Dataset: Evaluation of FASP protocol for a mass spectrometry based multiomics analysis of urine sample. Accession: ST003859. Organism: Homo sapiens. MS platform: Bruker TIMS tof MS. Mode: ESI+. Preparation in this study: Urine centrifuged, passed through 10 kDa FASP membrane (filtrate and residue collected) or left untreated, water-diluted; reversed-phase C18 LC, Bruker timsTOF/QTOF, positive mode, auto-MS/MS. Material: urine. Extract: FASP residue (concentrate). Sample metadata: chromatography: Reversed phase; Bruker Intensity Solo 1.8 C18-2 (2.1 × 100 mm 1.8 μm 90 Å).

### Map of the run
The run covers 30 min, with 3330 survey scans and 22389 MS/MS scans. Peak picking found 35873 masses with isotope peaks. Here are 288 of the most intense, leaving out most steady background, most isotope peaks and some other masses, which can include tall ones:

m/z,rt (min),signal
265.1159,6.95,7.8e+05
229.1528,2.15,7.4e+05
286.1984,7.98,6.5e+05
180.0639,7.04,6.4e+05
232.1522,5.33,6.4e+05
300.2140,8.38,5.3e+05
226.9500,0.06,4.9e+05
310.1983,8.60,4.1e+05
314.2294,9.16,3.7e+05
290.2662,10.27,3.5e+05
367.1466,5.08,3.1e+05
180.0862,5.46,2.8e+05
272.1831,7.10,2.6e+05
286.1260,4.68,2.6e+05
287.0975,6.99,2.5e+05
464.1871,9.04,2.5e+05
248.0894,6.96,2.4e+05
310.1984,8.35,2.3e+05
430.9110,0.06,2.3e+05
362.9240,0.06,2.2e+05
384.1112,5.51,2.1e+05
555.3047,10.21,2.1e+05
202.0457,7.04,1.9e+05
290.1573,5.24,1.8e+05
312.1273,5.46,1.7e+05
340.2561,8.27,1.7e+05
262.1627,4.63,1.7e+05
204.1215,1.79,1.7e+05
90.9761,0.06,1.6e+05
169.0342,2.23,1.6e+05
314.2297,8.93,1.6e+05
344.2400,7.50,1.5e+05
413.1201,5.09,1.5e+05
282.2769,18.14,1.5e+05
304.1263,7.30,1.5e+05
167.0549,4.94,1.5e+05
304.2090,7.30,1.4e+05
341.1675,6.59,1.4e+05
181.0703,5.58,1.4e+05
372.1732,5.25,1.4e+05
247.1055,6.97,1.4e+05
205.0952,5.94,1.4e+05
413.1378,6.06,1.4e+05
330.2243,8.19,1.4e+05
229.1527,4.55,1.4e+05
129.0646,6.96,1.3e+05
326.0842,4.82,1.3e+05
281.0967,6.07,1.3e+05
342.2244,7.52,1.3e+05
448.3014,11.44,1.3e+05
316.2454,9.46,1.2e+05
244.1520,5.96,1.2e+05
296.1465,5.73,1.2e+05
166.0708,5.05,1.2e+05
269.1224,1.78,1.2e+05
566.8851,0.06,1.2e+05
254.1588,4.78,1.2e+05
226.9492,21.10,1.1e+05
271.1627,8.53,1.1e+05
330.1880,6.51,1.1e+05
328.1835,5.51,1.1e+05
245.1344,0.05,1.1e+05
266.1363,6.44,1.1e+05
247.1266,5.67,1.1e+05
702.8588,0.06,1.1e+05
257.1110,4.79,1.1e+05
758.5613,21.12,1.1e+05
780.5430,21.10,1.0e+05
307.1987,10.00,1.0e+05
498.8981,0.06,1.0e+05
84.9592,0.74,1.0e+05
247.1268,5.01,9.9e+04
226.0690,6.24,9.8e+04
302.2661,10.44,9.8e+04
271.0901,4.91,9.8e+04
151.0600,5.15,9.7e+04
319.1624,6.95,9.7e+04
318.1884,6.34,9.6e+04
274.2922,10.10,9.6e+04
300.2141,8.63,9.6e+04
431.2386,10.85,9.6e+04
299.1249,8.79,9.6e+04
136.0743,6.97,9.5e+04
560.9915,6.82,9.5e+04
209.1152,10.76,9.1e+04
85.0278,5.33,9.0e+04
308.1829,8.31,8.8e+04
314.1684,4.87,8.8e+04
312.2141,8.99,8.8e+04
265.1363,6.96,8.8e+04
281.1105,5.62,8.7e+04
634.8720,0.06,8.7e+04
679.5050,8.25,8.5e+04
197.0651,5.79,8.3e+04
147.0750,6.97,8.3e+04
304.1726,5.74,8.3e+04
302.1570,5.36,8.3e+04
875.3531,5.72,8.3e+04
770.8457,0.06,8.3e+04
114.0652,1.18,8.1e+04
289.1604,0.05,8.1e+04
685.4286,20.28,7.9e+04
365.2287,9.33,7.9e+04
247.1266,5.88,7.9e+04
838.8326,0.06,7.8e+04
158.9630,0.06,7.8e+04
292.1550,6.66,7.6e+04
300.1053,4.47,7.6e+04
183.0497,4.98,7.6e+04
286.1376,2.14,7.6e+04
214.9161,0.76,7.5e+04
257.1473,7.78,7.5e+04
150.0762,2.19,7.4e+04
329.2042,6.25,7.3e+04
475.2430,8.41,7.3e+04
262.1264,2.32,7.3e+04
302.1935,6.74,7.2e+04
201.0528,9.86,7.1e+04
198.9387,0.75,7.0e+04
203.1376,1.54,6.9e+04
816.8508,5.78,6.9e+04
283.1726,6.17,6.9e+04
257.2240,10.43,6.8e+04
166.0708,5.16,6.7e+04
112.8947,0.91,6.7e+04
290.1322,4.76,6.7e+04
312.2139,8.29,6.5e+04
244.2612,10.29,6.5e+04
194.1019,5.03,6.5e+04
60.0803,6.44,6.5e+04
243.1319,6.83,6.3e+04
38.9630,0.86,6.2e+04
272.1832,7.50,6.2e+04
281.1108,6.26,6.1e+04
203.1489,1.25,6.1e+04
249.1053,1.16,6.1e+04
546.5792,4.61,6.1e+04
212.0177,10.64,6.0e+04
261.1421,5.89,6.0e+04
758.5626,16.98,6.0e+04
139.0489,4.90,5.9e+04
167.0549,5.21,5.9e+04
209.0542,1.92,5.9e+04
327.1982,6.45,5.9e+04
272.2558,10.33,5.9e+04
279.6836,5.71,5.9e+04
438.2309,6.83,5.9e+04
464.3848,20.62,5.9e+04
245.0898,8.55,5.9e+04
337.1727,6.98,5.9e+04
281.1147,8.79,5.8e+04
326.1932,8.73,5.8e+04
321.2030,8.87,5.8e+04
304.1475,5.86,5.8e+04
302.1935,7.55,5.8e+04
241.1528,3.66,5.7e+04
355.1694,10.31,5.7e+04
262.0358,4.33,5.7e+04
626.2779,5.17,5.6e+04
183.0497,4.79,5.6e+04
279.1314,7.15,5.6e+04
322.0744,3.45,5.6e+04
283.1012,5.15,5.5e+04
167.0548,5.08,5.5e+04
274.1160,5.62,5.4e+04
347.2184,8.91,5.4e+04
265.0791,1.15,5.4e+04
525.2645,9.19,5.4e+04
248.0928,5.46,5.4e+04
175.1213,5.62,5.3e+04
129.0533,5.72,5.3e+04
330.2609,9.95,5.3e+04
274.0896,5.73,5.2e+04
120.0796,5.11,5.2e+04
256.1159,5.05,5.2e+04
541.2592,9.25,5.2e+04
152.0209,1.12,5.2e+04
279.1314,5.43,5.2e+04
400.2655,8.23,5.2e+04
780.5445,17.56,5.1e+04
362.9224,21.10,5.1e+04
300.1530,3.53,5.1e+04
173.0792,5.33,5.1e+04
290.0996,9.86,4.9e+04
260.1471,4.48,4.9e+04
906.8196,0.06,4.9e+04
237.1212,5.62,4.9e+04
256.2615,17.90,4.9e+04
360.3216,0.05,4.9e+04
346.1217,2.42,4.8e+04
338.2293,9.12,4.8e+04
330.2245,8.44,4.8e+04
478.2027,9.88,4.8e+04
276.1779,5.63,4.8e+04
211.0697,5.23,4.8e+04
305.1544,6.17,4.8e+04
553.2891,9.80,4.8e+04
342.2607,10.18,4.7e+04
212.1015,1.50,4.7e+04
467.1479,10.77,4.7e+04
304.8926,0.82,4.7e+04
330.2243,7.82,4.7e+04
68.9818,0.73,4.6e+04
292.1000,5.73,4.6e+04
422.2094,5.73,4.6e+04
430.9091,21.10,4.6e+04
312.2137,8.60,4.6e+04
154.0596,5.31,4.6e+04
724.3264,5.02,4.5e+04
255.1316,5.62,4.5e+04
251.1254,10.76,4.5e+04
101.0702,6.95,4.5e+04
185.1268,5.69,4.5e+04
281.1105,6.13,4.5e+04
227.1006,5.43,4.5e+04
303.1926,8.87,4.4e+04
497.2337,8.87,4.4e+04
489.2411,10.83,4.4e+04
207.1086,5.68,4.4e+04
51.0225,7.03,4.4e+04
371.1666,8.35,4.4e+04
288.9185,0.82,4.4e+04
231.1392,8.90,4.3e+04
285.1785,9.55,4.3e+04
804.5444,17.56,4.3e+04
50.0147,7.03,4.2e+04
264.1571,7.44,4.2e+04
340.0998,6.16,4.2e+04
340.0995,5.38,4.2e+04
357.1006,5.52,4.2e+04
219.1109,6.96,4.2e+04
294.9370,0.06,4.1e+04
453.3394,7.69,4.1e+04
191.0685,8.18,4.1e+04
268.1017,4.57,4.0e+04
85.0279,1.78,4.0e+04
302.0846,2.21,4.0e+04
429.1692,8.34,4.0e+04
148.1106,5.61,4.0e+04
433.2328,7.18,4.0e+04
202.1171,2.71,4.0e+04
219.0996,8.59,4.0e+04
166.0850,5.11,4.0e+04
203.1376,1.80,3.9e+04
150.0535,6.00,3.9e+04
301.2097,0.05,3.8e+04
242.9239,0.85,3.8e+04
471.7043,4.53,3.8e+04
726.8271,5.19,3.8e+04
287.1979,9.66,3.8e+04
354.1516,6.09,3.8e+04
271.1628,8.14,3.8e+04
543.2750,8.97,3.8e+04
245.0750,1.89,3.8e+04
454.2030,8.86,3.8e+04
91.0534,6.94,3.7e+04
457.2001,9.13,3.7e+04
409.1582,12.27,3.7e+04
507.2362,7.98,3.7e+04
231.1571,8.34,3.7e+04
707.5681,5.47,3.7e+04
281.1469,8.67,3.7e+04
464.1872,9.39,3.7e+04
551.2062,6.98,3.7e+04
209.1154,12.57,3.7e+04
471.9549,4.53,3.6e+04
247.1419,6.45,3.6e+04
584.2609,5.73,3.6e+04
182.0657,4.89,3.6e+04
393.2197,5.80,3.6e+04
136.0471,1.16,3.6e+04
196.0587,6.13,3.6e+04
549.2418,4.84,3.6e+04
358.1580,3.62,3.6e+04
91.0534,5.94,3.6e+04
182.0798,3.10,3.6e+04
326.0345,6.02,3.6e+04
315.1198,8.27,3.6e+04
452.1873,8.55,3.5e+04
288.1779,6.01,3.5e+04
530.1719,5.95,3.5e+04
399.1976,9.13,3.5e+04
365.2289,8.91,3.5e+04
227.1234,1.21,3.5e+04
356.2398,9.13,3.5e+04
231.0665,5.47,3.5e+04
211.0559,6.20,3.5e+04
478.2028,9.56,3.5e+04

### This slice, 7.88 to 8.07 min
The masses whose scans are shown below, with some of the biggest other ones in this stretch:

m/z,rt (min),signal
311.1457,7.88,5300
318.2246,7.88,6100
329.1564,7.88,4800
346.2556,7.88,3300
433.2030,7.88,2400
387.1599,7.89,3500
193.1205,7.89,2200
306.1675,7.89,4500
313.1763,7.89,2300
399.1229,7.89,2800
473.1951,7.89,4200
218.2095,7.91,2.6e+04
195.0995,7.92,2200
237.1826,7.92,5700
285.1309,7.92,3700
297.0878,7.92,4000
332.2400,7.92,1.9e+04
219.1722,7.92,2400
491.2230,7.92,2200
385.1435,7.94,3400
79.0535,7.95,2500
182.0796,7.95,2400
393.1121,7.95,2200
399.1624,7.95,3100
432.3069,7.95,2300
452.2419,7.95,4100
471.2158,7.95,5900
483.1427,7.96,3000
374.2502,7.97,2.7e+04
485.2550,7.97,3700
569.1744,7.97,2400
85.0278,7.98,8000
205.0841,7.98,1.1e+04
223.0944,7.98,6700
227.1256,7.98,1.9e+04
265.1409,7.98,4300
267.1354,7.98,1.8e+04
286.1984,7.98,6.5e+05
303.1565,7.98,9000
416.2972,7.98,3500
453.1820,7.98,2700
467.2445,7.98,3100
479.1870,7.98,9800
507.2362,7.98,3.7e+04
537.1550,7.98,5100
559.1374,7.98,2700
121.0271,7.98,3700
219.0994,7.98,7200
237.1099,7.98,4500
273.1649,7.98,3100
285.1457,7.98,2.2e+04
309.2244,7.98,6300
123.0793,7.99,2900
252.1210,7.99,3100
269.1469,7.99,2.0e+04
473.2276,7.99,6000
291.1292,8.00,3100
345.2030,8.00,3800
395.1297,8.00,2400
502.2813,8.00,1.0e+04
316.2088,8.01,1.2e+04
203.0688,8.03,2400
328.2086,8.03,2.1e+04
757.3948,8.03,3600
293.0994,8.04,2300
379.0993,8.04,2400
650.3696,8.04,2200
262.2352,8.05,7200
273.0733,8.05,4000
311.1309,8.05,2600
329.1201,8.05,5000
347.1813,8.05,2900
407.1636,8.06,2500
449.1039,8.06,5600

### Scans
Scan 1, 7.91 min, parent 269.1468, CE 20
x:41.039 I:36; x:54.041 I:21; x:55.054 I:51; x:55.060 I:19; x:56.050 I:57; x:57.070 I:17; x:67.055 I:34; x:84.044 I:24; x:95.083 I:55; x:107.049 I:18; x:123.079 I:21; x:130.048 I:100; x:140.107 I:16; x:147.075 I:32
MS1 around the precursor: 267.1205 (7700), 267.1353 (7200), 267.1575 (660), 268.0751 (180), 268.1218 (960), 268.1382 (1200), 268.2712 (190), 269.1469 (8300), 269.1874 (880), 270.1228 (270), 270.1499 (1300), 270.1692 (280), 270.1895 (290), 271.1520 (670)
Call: Ion formula probably C13H21N2O4+. Class: Carboxylic acids and derivatives.
Peaks:
  147.075 C5H11N2O3+
  140.107 C8H14NO+
  130.048 C5H8NO3+
  123.079 C8H11O+
  107.049 C7H7O+
  84.044 C4H6NO+
  67.055 C5H7+
  57.070 C4H9+
  56.050 C3H6N+
  55.054 C4H7+

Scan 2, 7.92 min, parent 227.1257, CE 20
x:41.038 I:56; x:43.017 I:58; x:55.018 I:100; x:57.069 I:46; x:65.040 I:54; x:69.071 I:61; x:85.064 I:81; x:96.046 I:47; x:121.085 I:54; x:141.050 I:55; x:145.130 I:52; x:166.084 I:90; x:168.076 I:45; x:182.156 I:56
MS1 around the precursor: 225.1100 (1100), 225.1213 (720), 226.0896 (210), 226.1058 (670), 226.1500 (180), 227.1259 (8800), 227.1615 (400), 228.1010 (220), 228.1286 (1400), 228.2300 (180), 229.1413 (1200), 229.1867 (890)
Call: Ion formula probably C12H19O4+.

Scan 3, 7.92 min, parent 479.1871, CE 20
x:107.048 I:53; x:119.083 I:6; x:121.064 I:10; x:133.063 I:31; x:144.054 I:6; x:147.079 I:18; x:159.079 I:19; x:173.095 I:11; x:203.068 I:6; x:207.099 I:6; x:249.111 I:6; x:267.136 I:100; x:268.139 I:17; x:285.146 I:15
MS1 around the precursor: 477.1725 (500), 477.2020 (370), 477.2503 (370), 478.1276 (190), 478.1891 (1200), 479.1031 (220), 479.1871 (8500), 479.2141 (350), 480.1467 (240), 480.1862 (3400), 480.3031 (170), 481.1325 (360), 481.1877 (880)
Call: C24H31O10+; most likely C24H30O10 as [M+H]+. No structure assigned. Class: Lignan glycosides.
Peaks:
  285.146 C18H21O3+
  267.136 C18H19O2+
  249.111 C14H17O4+
  203.068 C12H11O3+
  173.095 C12H13O+
  159.079 C11H11O+
  147.079 C10H11O+
  133.063 C9H9O+
  121.064 C8H9O+
  107.048 C7H7O+
Ranked candidates for C24H30O10 [M+H]+:
  Enterodiol glucuronide, O=C(O)C1OC(Oc2cccc(CC(CO)C(CO)Cc3cccc(O)c3)c2)C(O)C(O)C1O, p=11%
  other, p=89%

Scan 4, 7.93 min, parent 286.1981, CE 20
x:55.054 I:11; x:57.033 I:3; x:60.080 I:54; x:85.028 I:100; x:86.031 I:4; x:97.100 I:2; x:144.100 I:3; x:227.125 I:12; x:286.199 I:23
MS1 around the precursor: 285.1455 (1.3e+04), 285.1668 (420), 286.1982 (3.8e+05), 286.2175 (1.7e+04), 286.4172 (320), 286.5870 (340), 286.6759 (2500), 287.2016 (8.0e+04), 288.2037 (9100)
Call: acylcarnitine; CAR 8:1; C15H27NO4; [M+H]+.
Peaks:
  286.199 C15H28NO4+ (precursor)
  85.028 C4H5O2+
  60.080 C3H10N+
  55.054 C4H7+

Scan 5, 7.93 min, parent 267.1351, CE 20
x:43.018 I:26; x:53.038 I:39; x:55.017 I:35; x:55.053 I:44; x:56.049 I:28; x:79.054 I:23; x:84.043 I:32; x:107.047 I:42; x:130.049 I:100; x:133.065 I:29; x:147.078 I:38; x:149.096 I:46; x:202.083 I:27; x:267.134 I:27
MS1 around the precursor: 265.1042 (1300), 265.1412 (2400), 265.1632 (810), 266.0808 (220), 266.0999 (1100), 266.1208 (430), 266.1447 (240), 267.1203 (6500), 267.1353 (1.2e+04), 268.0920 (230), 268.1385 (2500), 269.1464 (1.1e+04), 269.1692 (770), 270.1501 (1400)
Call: Comes out with scan 3, whose fragments include this mass, so it may be a piece formed before the scan. From this scan alone: Low-mass fragments fit 149.096 C10H13O+, 79.054 C6H7+, 56.049 C3H6N+, 55.053 C4H7+, 55.017 C3H3O+, 53.038 C4H5+. No formula scored well. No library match.

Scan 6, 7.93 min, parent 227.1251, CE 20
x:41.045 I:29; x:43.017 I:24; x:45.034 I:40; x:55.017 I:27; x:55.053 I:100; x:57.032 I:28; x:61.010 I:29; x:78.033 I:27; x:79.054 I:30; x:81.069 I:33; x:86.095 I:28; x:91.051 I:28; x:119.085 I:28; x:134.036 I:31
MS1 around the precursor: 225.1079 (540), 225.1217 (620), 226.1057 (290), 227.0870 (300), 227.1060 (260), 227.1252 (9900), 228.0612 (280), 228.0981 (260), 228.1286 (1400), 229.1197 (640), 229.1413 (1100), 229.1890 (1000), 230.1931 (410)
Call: Losses from the precursor: C6H10O4 to 81.069. Low-mass fragments fit 55.017 C3H3O+, 45.034 C2H5O+. No formula scored well. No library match.

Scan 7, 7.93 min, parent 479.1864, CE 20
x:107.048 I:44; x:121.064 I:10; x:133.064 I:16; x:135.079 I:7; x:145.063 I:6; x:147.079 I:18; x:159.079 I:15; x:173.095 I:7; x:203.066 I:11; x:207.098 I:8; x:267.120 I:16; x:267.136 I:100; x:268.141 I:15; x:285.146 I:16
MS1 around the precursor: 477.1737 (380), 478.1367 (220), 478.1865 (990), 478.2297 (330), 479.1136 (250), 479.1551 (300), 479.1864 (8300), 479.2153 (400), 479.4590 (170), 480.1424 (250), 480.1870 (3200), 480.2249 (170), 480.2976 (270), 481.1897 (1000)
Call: C24H31O10+; most likely C24H30O10 as [M+H]+. No structure assigned. Class: Lignan glycosides.
Peaks:
  285.146 C18H21O3+
  267.136 C18H19O2+
  173.095 C12H13O+
  159.079 C11H11O+
  147.079 C10H11O+
  145.063 C10H9O+
  135.079 C9H11O+
  133.064 C9H9O+
  121.064 C8H9O+
  107.048 C7H7O+
Ranked candidates for C24H30O10 [M+H]+:
  Enterodiol glucuronide, O=C(O)C1OC(Oc2cccc(CC(CO)C(CO)Cc3cccc(O)c3)c2)C(O)C(O)C1O, p=11%
  other, p=89%

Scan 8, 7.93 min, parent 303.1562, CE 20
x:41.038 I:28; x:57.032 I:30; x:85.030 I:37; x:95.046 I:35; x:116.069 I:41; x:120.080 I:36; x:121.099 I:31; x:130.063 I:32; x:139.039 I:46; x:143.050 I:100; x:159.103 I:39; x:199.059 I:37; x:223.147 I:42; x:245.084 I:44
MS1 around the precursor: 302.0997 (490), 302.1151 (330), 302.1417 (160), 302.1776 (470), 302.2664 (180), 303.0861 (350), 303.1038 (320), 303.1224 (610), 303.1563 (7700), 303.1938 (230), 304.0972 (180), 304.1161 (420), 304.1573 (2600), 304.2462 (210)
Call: Low-mass fragments fit 120.080 C8H10N+, 41.038 C3H5+. Often a marker: 120.080 (phenylalanine immonium); isomers are possible. No formula scored well. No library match.

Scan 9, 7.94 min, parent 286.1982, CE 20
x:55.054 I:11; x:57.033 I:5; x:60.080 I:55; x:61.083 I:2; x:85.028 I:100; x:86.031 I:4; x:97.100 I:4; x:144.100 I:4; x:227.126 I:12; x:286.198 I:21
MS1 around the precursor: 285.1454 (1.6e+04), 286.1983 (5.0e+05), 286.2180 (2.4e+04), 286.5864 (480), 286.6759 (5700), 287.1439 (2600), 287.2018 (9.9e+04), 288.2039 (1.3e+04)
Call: acylcarnitine; CAR 8:1; C15H27NO4; [M+H]+.
Peaks:
  286.198 C15H28NO4+ (precursor)
  227.126 C12H19O4+ loss of C3H9N
  144.100 C7H14NO2+
  85.028 C4H5O2+
  60.080 C3H10N+
  57.033 C3H5O+
  55.054 C4H7+

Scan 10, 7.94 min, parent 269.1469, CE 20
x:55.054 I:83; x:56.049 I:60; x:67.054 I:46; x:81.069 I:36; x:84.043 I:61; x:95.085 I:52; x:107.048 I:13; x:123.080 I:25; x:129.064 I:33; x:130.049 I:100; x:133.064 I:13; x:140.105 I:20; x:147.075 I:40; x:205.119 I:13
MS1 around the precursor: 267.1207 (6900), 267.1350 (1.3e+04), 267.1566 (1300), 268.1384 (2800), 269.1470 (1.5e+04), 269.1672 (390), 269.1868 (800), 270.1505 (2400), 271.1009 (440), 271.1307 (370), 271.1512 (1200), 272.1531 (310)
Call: C13H21N2O4+; most likely C13H20N2O4 as [M+H]+. No structure assigned. Class: Carboxylic acids and derivatives.
Peaks:
  147.075 C5H11N2O3+
  140.105 C8H14NO+
  133.064 C9H9O+
  130.049 C5H8NO3+
  129.064 C5H9N2O2+
  123.080 C8H11O+
  107.048 C7H7O+
  95.085 C7H11+
  84.043 C4H6NO+
  81.069 C6H9+
  67.054 C5H7+
  56.049 C3H6N+
  55.054 C4H7+

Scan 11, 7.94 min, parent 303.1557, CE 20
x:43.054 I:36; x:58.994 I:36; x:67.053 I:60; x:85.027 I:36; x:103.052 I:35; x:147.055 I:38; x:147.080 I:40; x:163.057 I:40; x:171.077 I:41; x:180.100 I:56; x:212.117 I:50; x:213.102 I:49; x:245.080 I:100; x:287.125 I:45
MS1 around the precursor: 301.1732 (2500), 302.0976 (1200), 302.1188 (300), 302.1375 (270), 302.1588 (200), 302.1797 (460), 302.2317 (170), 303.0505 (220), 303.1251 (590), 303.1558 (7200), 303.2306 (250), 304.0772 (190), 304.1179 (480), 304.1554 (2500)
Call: Ion formula probably C18H23O4+. This scan alone may not settle the call. Some main peaks are unassigned, so the spectrum may be mixed.

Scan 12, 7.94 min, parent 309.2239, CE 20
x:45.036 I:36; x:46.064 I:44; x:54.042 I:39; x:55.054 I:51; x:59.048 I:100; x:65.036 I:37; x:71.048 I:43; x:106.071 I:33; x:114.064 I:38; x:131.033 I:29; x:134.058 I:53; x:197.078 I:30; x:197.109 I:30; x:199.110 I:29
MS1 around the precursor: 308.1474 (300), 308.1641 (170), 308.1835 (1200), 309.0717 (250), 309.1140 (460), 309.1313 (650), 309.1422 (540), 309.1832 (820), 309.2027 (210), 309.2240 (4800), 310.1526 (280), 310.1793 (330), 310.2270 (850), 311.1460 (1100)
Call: Low-mass fragments fit 55.054 C4H7+, 46.064 C2H8N+. No formula scored well. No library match.

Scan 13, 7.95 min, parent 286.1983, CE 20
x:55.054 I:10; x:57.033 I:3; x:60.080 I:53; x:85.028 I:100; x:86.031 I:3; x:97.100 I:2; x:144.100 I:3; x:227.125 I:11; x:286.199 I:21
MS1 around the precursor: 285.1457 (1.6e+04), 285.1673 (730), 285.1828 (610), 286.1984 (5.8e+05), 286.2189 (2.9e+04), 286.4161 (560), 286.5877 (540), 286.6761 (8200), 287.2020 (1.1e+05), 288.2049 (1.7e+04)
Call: Level 3: CAR 8:1 | C15H27NO4 | [M+H]+. Double-bond position and branching are not determined.
Peaks:
  286.199 C15H28NO4+ (precursor)
  227.125 C12H19O4+ loss of C3H9N
  85.028 C4H5O2+
  60.080 C3H10N+
  55.054 C4H7+

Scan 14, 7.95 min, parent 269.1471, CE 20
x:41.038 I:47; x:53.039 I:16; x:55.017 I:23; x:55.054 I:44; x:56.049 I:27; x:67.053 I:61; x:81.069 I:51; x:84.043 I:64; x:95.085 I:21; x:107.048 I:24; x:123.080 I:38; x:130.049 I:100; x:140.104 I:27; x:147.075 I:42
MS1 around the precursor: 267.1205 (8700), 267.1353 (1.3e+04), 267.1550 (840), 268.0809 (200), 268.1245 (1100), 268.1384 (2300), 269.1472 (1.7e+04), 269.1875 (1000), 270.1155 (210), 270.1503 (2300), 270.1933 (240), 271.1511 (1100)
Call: C13H21N2O4+; most likely C13H20N2O4 as [M+H]+. No structure assigned. Class: Carboxylic acids and derivatives.
Peaks:
  147.075 C5H11N2O3+
  130.049 C5H8NO3+
  123.080 C8H11O+
  107.048 C7H7O+
  95.085 C7H11+
  84.043 C4H6NO+
  81.069 C6H9+
  56.049 C3H6N+
  55.054 C4H7+
  55.017 C3H3O+
  53.039 C4H5+
  41.038 C3H5+

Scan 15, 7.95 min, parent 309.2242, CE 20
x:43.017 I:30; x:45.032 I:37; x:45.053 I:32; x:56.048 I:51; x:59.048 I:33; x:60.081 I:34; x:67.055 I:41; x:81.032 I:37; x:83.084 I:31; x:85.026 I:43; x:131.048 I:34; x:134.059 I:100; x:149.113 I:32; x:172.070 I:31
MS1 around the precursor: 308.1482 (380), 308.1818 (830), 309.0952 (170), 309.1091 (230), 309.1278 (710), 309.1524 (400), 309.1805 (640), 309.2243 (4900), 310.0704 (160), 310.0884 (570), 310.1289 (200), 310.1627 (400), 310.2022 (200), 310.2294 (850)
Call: Low-mass fragments fit 59.048 C3H7O+. No formula scored well. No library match.

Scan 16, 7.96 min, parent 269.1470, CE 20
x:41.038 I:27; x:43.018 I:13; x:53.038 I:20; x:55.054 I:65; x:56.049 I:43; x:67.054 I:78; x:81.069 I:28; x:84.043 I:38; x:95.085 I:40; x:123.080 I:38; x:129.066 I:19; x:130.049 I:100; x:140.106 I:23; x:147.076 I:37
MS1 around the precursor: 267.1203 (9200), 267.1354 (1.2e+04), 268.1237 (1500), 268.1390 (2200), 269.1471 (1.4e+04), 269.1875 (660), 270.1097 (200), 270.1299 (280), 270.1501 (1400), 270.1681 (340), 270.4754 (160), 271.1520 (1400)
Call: C13H21N2O4+; most likely C13H20N2O4 as [M+H]+. No structure assigned. Class: Carboxylic acids and derivatives.
Peaks:
  147.076 C5H11N2O3+
  140.106 C8H14NO+
  130.049 C5H8NO3+
  129.066 C5H9N2O2+
  123.080 C8H11O+
  95.085 C7H11+
  84.043 C4H6NO+
  81.069 C6H9+
  67.054 C5H7+
  56.049 C3H6N+
  55.054 C4H7+
  53.038 C4H5+
  43.018 C2H3O+
  41.038 C3H5+

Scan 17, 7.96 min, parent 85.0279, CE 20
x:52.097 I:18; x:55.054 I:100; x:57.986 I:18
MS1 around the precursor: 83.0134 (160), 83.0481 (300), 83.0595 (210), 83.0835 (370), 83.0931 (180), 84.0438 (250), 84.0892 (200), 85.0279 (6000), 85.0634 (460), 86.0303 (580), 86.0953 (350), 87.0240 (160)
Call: Composition C4H5O2+; not identified further. May be an in-source fragment. Some main peaks are unassigned, so the spectrum may be mixed.

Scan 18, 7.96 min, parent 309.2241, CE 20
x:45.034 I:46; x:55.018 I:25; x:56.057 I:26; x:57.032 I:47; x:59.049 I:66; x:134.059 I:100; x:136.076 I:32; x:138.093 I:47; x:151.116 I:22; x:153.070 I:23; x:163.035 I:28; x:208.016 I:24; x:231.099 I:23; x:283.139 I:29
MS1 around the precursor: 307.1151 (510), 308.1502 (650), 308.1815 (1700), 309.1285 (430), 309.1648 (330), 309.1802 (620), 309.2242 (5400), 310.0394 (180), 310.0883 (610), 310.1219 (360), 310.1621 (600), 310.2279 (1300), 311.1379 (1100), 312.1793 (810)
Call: Low-mass fragments fit 59.049 C3H7O+, 45.034 C2H5O+. No formula scored well. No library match.

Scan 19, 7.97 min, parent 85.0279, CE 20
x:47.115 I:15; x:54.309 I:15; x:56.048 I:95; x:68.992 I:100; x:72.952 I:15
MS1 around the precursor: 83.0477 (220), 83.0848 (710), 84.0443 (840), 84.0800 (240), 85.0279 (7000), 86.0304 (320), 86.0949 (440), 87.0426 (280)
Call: Ion formula probably C4H5O2+. May be an in-source fragment. Some main peaks are unassigned, so the spectrum may be mixed.

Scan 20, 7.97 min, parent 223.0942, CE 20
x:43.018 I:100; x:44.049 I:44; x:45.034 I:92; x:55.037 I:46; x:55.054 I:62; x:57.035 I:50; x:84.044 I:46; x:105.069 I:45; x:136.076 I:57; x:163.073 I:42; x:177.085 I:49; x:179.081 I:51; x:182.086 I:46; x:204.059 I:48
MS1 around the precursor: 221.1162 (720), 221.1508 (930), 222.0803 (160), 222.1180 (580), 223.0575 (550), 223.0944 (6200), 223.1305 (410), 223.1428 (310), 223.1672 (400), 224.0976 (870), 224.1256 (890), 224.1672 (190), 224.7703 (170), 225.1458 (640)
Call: Composition C12H15O4+; not identified further. Some main peaks are unassigned, so the spectrum may be mixed.

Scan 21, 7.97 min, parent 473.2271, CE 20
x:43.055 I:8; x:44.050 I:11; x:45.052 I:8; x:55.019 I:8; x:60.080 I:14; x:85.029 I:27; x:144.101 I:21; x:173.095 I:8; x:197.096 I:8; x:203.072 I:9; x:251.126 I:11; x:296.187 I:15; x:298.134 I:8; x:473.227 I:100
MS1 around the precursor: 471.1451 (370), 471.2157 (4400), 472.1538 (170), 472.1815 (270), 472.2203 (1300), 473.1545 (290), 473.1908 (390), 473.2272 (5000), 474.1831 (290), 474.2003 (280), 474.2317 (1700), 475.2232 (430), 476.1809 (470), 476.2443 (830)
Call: Low-mass fragments fit 144.101 C7H14NO2+, 60.080 C3H10N+. No formula scored well. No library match.

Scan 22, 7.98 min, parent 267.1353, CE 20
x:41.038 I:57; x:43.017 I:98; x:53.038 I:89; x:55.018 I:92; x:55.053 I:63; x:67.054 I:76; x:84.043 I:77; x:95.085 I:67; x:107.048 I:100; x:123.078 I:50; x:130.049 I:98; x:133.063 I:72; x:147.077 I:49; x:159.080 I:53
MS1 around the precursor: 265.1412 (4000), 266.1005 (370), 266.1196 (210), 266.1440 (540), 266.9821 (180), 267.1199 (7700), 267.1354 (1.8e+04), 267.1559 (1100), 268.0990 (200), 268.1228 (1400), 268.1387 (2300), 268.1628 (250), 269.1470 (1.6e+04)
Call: Appears at about the same time as scan 3, which has this ion among its fragments, so it may be a piece formed before the scan. Going by this scan only: Low-mass fragments fit 133.063 C9H9O+, 95.085 C7H11+, 67.054 C5H7+, 55.053 C4H7+, 55.018 C3H3O+, 53.038 C4H5+, 43.017 C2H3O+, 41.038 C3H5+. No formula scored well. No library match.

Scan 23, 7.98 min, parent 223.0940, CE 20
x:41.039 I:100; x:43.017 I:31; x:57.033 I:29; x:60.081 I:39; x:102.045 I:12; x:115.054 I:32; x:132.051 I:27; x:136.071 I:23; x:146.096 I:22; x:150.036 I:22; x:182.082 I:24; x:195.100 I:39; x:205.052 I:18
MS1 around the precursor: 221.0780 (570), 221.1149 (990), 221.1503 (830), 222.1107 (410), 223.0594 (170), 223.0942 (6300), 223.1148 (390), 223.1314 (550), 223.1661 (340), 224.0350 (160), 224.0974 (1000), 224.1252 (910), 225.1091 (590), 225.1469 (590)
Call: Ion formula probably C12H15O4+. This scan alone may not settle the call.
Peaks:
  195.100 C11H15O3+ loss of CO
  115.054 C9H7+
  102.045 C8H6+•
  57.033 C3H5O+
  43.017 C2H3O+
  41.039 C3H5+

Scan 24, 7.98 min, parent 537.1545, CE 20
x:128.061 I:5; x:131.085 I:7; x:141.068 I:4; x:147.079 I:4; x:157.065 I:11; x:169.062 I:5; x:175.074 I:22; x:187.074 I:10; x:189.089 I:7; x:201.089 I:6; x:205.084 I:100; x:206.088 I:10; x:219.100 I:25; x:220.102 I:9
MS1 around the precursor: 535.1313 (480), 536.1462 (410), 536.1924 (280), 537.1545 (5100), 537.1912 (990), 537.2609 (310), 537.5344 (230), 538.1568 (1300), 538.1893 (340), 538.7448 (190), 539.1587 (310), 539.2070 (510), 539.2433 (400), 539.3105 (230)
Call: Ion formula probably C25H29O13+.
Peaks:
  219.100 C13H15O3+
  205.084 C12H13O3+
  201.089 C13H13O2+
  189.089 C12H13O2+
  187.074 C12H11O2+
  175.074 C11H11O2+
  157.065 C11H9O+
  147.079 C10H11O+
  141.068 C11H9+
  131.085 C10H11+

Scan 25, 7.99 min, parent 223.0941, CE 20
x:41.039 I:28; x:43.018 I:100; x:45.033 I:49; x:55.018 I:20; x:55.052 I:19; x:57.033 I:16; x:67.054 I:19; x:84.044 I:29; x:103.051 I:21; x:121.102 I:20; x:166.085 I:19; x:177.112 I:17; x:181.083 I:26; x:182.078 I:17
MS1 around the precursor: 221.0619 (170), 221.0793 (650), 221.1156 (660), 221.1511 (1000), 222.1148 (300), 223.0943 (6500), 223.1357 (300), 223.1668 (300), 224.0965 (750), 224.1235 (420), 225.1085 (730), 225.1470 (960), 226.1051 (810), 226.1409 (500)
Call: Ion formula probably C12H15O4+.

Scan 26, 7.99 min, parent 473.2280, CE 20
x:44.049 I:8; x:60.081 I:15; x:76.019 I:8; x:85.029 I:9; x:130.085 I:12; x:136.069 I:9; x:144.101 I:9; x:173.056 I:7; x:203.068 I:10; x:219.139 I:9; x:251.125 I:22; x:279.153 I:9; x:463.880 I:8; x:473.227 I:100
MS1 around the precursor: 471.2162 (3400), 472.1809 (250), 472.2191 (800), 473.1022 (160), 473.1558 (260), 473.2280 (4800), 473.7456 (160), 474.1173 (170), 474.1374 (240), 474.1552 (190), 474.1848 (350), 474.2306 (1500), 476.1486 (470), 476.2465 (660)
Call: Low-mass fragments fit 144.101 C7H14NO2+, 130.085 C6H12NO2+, 60.081 C3H10N+, 44.049 C2H6N+. No formula scored well. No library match.

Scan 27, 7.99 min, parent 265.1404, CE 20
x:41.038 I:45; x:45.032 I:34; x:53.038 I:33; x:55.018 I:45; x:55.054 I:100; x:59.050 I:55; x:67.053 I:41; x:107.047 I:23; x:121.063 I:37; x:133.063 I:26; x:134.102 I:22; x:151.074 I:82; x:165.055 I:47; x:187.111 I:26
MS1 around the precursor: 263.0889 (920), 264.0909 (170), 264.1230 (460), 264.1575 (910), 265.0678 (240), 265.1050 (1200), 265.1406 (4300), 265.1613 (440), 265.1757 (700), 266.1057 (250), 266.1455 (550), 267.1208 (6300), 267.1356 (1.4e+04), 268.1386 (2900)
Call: Ion formula probably C15H21O4+.

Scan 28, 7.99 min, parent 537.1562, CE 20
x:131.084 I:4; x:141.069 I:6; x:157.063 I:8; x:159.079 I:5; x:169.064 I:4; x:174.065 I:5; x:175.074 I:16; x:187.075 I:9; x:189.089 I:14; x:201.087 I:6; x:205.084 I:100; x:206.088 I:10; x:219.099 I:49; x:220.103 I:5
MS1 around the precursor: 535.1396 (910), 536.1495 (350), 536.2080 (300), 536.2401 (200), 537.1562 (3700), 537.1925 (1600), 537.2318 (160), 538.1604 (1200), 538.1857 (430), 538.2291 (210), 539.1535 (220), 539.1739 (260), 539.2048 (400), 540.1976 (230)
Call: Ion formula probably C25H29O13+.
Peaks:
  219.099 C13H15O3+
  205.084 C12H13O3+
  189.089 C12H13O2+
  187.075 C12H11O2+
  175.074 C11H11O2+
  169.064 C12H9O+
  159.079 C11H11O+
  157.063 C11H9O+
  141.069 C11H9+

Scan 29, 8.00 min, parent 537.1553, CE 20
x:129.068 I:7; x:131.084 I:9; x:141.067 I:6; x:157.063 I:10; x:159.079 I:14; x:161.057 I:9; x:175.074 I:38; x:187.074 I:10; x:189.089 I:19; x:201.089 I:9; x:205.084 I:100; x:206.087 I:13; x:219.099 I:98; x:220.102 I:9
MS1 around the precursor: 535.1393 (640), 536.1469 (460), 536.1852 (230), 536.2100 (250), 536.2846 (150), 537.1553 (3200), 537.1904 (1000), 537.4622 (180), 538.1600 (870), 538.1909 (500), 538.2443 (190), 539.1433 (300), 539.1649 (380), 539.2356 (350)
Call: Ion formula probably C25H29O13+.
Peaks:
  219.099 C13H15O3+
  205.084 C12H13O3+
  201.089 C13H13O2+
  187.074 C12H11O2+
  175.074 C11H11O2+
  159.079 C11H11O+
  157.063 C11H9O+
  131.084 C10H11+
  129.068 C10H9+

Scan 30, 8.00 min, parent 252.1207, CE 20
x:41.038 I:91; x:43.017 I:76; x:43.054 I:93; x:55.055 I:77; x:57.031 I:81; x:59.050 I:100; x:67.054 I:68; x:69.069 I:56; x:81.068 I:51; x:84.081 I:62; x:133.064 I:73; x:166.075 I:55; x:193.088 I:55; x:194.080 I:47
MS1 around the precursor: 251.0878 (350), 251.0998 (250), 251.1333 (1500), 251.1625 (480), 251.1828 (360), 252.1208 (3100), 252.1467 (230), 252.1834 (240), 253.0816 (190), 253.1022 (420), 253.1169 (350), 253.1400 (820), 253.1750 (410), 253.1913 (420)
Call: Elutes with scan 10, and the two masses fit one molecule, C13H20N2O4, as [M+H]+ there and [M+H-NH3]+ here. So this ion is probably C13H18NO4+.

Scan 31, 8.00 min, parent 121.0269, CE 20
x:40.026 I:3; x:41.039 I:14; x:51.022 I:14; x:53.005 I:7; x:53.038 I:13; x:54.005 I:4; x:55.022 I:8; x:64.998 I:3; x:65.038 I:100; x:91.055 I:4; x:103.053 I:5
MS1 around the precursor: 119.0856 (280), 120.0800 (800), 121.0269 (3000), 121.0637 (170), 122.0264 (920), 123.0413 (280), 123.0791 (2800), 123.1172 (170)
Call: C7H5O2+; most likely C7H4O2 as [M+H]+. No structure assigned.
Peaks:
  65.038 C5H5+ loss of C2O2
  51.022 C4H3+ loss of C3H2O2
Ranked candidates:
  cyclopenta[b]furan-4-one, O=C1C=Cc2occc21 as [M+H]+, p=22%
  4-Hydroxybenzoic acid, O=C(O)c1ccc(O)cc1 as [M+H-H2O]+, p=8%
  O=C1C=Cc2cocc21 as [M+H]+ (in silico), p=5%
  bicyclo[4.1.0]hepta-1(6),3-diene-2,5-dione, O=C1C=CC(=O)C2=C1C2 as [M+H]+, p=4%
  8-oxabicyclo[3.2.1]octa-1(7),3,5-trien-2-one, O=c1ccc2ccc1o2 as [M+H]+, p=4%
  other, p=57%

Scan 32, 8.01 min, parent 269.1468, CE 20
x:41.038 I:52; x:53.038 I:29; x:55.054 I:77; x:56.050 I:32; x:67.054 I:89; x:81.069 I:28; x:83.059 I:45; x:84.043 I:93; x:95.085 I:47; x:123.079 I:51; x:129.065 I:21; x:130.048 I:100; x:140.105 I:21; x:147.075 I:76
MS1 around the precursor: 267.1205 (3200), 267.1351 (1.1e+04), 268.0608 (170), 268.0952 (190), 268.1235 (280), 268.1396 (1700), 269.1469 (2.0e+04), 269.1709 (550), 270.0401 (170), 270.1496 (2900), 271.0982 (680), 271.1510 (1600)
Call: Level 3: related to FA 10:3 amide of glutamine, with -C2H2 (-26.0157 Da). 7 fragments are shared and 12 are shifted. That gives C13H20N2O4 ([M+H]+). The scaffold is a hypothesis.
Peaks:
  147.075 C5H11N2O3+
  140.105 C8H14NO+
  130.048 C5H8NO3+
  129.065 C5H9N2O2+
  123.079 C8H11O+
  95.085 C7H11+
  84.043 C4H6NO+
  83.059 C4H7N2+
  81.069 C6H9+
  67.054 C5H7+
  55.054 C4H7+
  53.038 C4H5+
  41.038 C3H5+

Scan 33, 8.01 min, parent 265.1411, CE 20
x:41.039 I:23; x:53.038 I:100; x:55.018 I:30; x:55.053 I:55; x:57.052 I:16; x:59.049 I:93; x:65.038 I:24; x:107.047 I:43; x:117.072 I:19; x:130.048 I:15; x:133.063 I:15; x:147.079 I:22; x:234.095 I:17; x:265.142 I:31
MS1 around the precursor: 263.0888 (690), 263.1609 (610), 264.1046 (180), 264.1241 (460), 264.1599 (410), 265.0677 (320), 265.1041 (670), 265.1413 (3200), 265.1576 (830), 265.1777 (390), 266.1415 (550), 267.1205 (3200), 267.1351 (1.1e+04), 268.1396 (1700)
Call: Composition C15H21O4+; not identified further.
Peaks:
  265.142 C15H21O4+ (precursor)
  147.079 C10H11O+
  133.063 C9H9O+
  65.038 C5H5+
  59.049 C3H7O+
  55.053 C4H7+
  55.018 C3H3O+
  53.038 C4H5+
  41.039 C3H5+

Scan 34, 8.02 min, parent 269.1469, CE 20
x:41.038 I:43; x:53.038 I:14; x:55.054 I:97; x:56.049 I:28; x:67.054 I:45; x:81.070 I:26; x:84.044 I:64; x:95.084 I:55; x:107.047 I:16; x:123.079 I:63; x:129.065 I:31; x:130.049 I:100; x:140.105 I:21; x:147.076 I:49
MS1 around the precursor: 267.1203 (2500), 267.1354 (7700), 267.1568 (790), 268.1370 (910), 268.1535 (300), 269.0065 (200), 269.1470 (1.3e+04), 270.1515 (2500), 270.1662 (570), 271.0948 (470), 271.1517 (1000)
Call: C13H21N2O4+; most likely C13H20N2O4 as [M+H]+. No structure assigned. Class: Carboxylic acids and derivatives.
Peaks:
  147.076 C5H11N2O3+
  140.105 C8H14NO+
  130.049 C5H8NO3+
  129.065 C5H9N2O2+
  123.079 C8H11O+
  107.047 C7H7O+
  84.044 C4H6NO+
  81.070 C6H9+
  67.054 C5H7+
  56.049 C3H6N+
  55.054 C4H7+
  53.038 C4H5+
  41.038 C3H5+

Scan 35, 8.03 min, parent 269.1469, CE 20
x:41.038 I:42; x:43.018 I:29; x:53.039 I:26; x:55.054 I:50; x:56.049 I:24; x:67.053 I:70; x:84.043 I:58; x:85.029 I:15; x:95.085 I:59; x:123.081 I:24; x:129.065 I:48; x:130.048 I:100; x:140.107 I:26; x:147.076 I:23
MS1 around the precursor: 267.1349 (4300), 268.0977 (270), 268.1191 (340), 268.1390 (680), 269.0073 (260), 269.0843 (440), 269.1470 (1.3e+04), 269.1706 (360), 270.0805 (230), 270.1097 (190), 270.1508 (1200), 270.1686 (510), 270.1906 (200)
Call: C13H21N2O4+; most likely C13H20N2O4 as [M+H]+. No structure assigned. Class: Carboxylic acids and derivatives.
Peaks:
  147.076 C5H11N2O3+
  140.107 C8H14NO+
  130.048 C5H8NO3+
  129.065 C5H9N2O2+
  95.085 C7H11+
  84.043 C4H6NO+
  67.053 C5H7+
  56.049 C3H6N+
  55.054 C4H7+
  53.039 C4H5+
  43.018 C2H3O+
  41.038 C3H5+

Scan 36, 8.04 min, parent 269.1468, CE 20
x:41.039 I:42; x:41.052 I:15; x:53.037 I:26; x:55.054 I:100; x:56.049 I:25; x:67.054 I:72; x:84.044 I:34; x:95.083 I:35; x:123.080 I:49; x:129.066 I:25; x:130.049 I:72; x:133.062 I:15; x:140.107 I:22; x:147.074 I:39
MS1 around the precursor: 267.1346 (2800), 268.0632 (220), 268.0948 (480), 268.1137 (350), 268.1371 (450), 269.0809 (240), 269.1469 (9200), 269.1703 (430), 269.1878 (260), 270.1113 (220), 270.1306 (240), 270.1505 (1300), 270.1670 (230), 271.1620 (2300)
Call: C13H21N2O4+; most likely C13H20N2O4 as [M+H]+. No structure assigned. Class: Carboxylic acids and derivatives.
Peaks:
  140.107 C8H14NO+
  130.049 C5H8NO3+
  129.066 C5H9N2O2+
  123.080 C8H11O+
  84.044 C4H6NO+
  67.054 C5H7+
  56.049 C3H6N+
  55.054 C4H7+
  53.037 C4H5+
  41.039 C3H5+

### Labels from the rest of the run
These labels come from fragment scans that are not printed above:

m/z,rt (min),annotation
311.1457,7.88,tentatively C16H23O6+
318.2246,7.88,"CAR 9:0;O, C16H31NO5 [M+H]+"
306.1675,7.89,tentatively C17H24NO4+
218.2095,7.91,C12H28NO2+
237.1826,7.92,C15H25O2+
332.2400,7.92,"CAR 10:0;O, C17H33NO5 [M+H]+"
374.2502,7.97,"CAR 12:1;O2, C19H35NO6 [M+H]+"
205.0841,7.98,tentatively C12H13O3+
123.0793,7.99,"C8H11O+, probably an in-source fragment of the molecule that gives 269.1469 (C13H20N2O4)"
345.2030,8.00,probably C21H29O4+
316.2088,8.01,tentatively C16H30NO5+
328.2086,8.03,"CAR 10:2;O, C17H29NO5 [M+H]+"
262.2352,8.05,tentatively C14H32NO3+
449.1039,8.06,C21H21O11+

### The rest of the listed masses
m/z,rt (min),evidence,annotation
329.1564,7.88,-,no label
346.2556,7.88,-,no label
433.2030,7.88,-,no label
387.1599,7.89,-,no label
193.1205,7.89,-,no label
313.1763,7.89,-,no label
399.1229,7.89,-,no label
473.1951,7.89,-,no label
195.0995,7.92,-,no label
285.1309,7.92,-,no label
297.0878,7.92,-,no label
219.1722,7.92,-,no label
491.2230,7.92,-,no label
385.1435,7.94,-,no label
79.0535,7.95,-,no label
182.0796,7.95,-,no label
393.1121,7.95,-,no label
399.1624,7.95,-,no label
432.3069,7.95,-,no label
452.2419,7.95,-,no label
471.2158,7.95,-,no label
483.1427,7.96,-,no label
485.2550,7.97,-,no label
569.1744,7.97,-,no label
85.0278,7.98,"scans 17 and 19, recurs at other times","probably C4H5O2+ (the spectrum may be mixed) (perhaps background, or a peak's tail)"
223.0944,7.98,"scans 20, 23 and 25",probably C12H15O4+ (the spectrum may be mixed)
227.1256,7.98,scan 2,tentatively C12H19O4+
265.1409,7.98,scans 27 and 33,tentatively C15H21O4+
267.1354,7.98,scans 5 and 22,no label
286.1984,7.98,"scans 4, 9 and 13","CAR 8:1, C15H27NO4 [M+H]+"
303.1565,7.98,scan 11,tentatively C18H23O4+ (the spectrum may be mixed)
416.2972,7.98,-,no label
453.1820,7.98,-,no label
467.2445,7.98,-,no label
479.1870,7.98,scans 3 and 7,probably C24H30O10 [M+H]+
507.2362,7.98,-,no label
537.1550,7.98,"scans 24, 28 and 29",tentatively C25H29O13+
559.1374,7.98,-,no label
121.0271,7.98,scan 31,probably C7H4O2 [M+H]+
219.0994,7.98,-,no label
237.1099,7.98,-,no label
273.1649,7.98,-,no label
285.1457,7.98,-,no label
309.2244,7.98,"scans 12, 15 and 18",no label
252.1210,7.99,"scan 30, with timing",probably [M+H-NH3]+ of the molecule that gives 269.1469 (C13H20N2O4)
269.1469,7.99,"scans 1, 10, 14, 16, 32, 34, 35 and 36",probably C13H20N2O4 [M+H]+
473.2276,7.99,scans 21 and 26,no label
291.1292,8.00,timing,probably [M+Na]+ of the molecule that gives 269.1469 (C13H20N2O4)
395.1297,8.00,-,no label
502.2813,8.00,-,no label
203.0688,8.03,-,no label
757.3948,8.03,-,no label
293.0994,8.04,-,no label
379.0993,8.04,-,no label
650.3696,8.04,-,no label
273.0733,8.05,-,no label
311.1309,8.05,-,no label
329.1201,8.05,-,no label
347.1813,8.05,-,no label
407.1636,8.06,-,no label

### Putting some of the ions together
- At 7.99 min, 4 masses probably come from one molecule, C13H20N2O4: 269.1469 [M+H]+, 291.1292 [M+Na]+, 252.1210 [M+H-NH3]+ and 123.0793 fragment.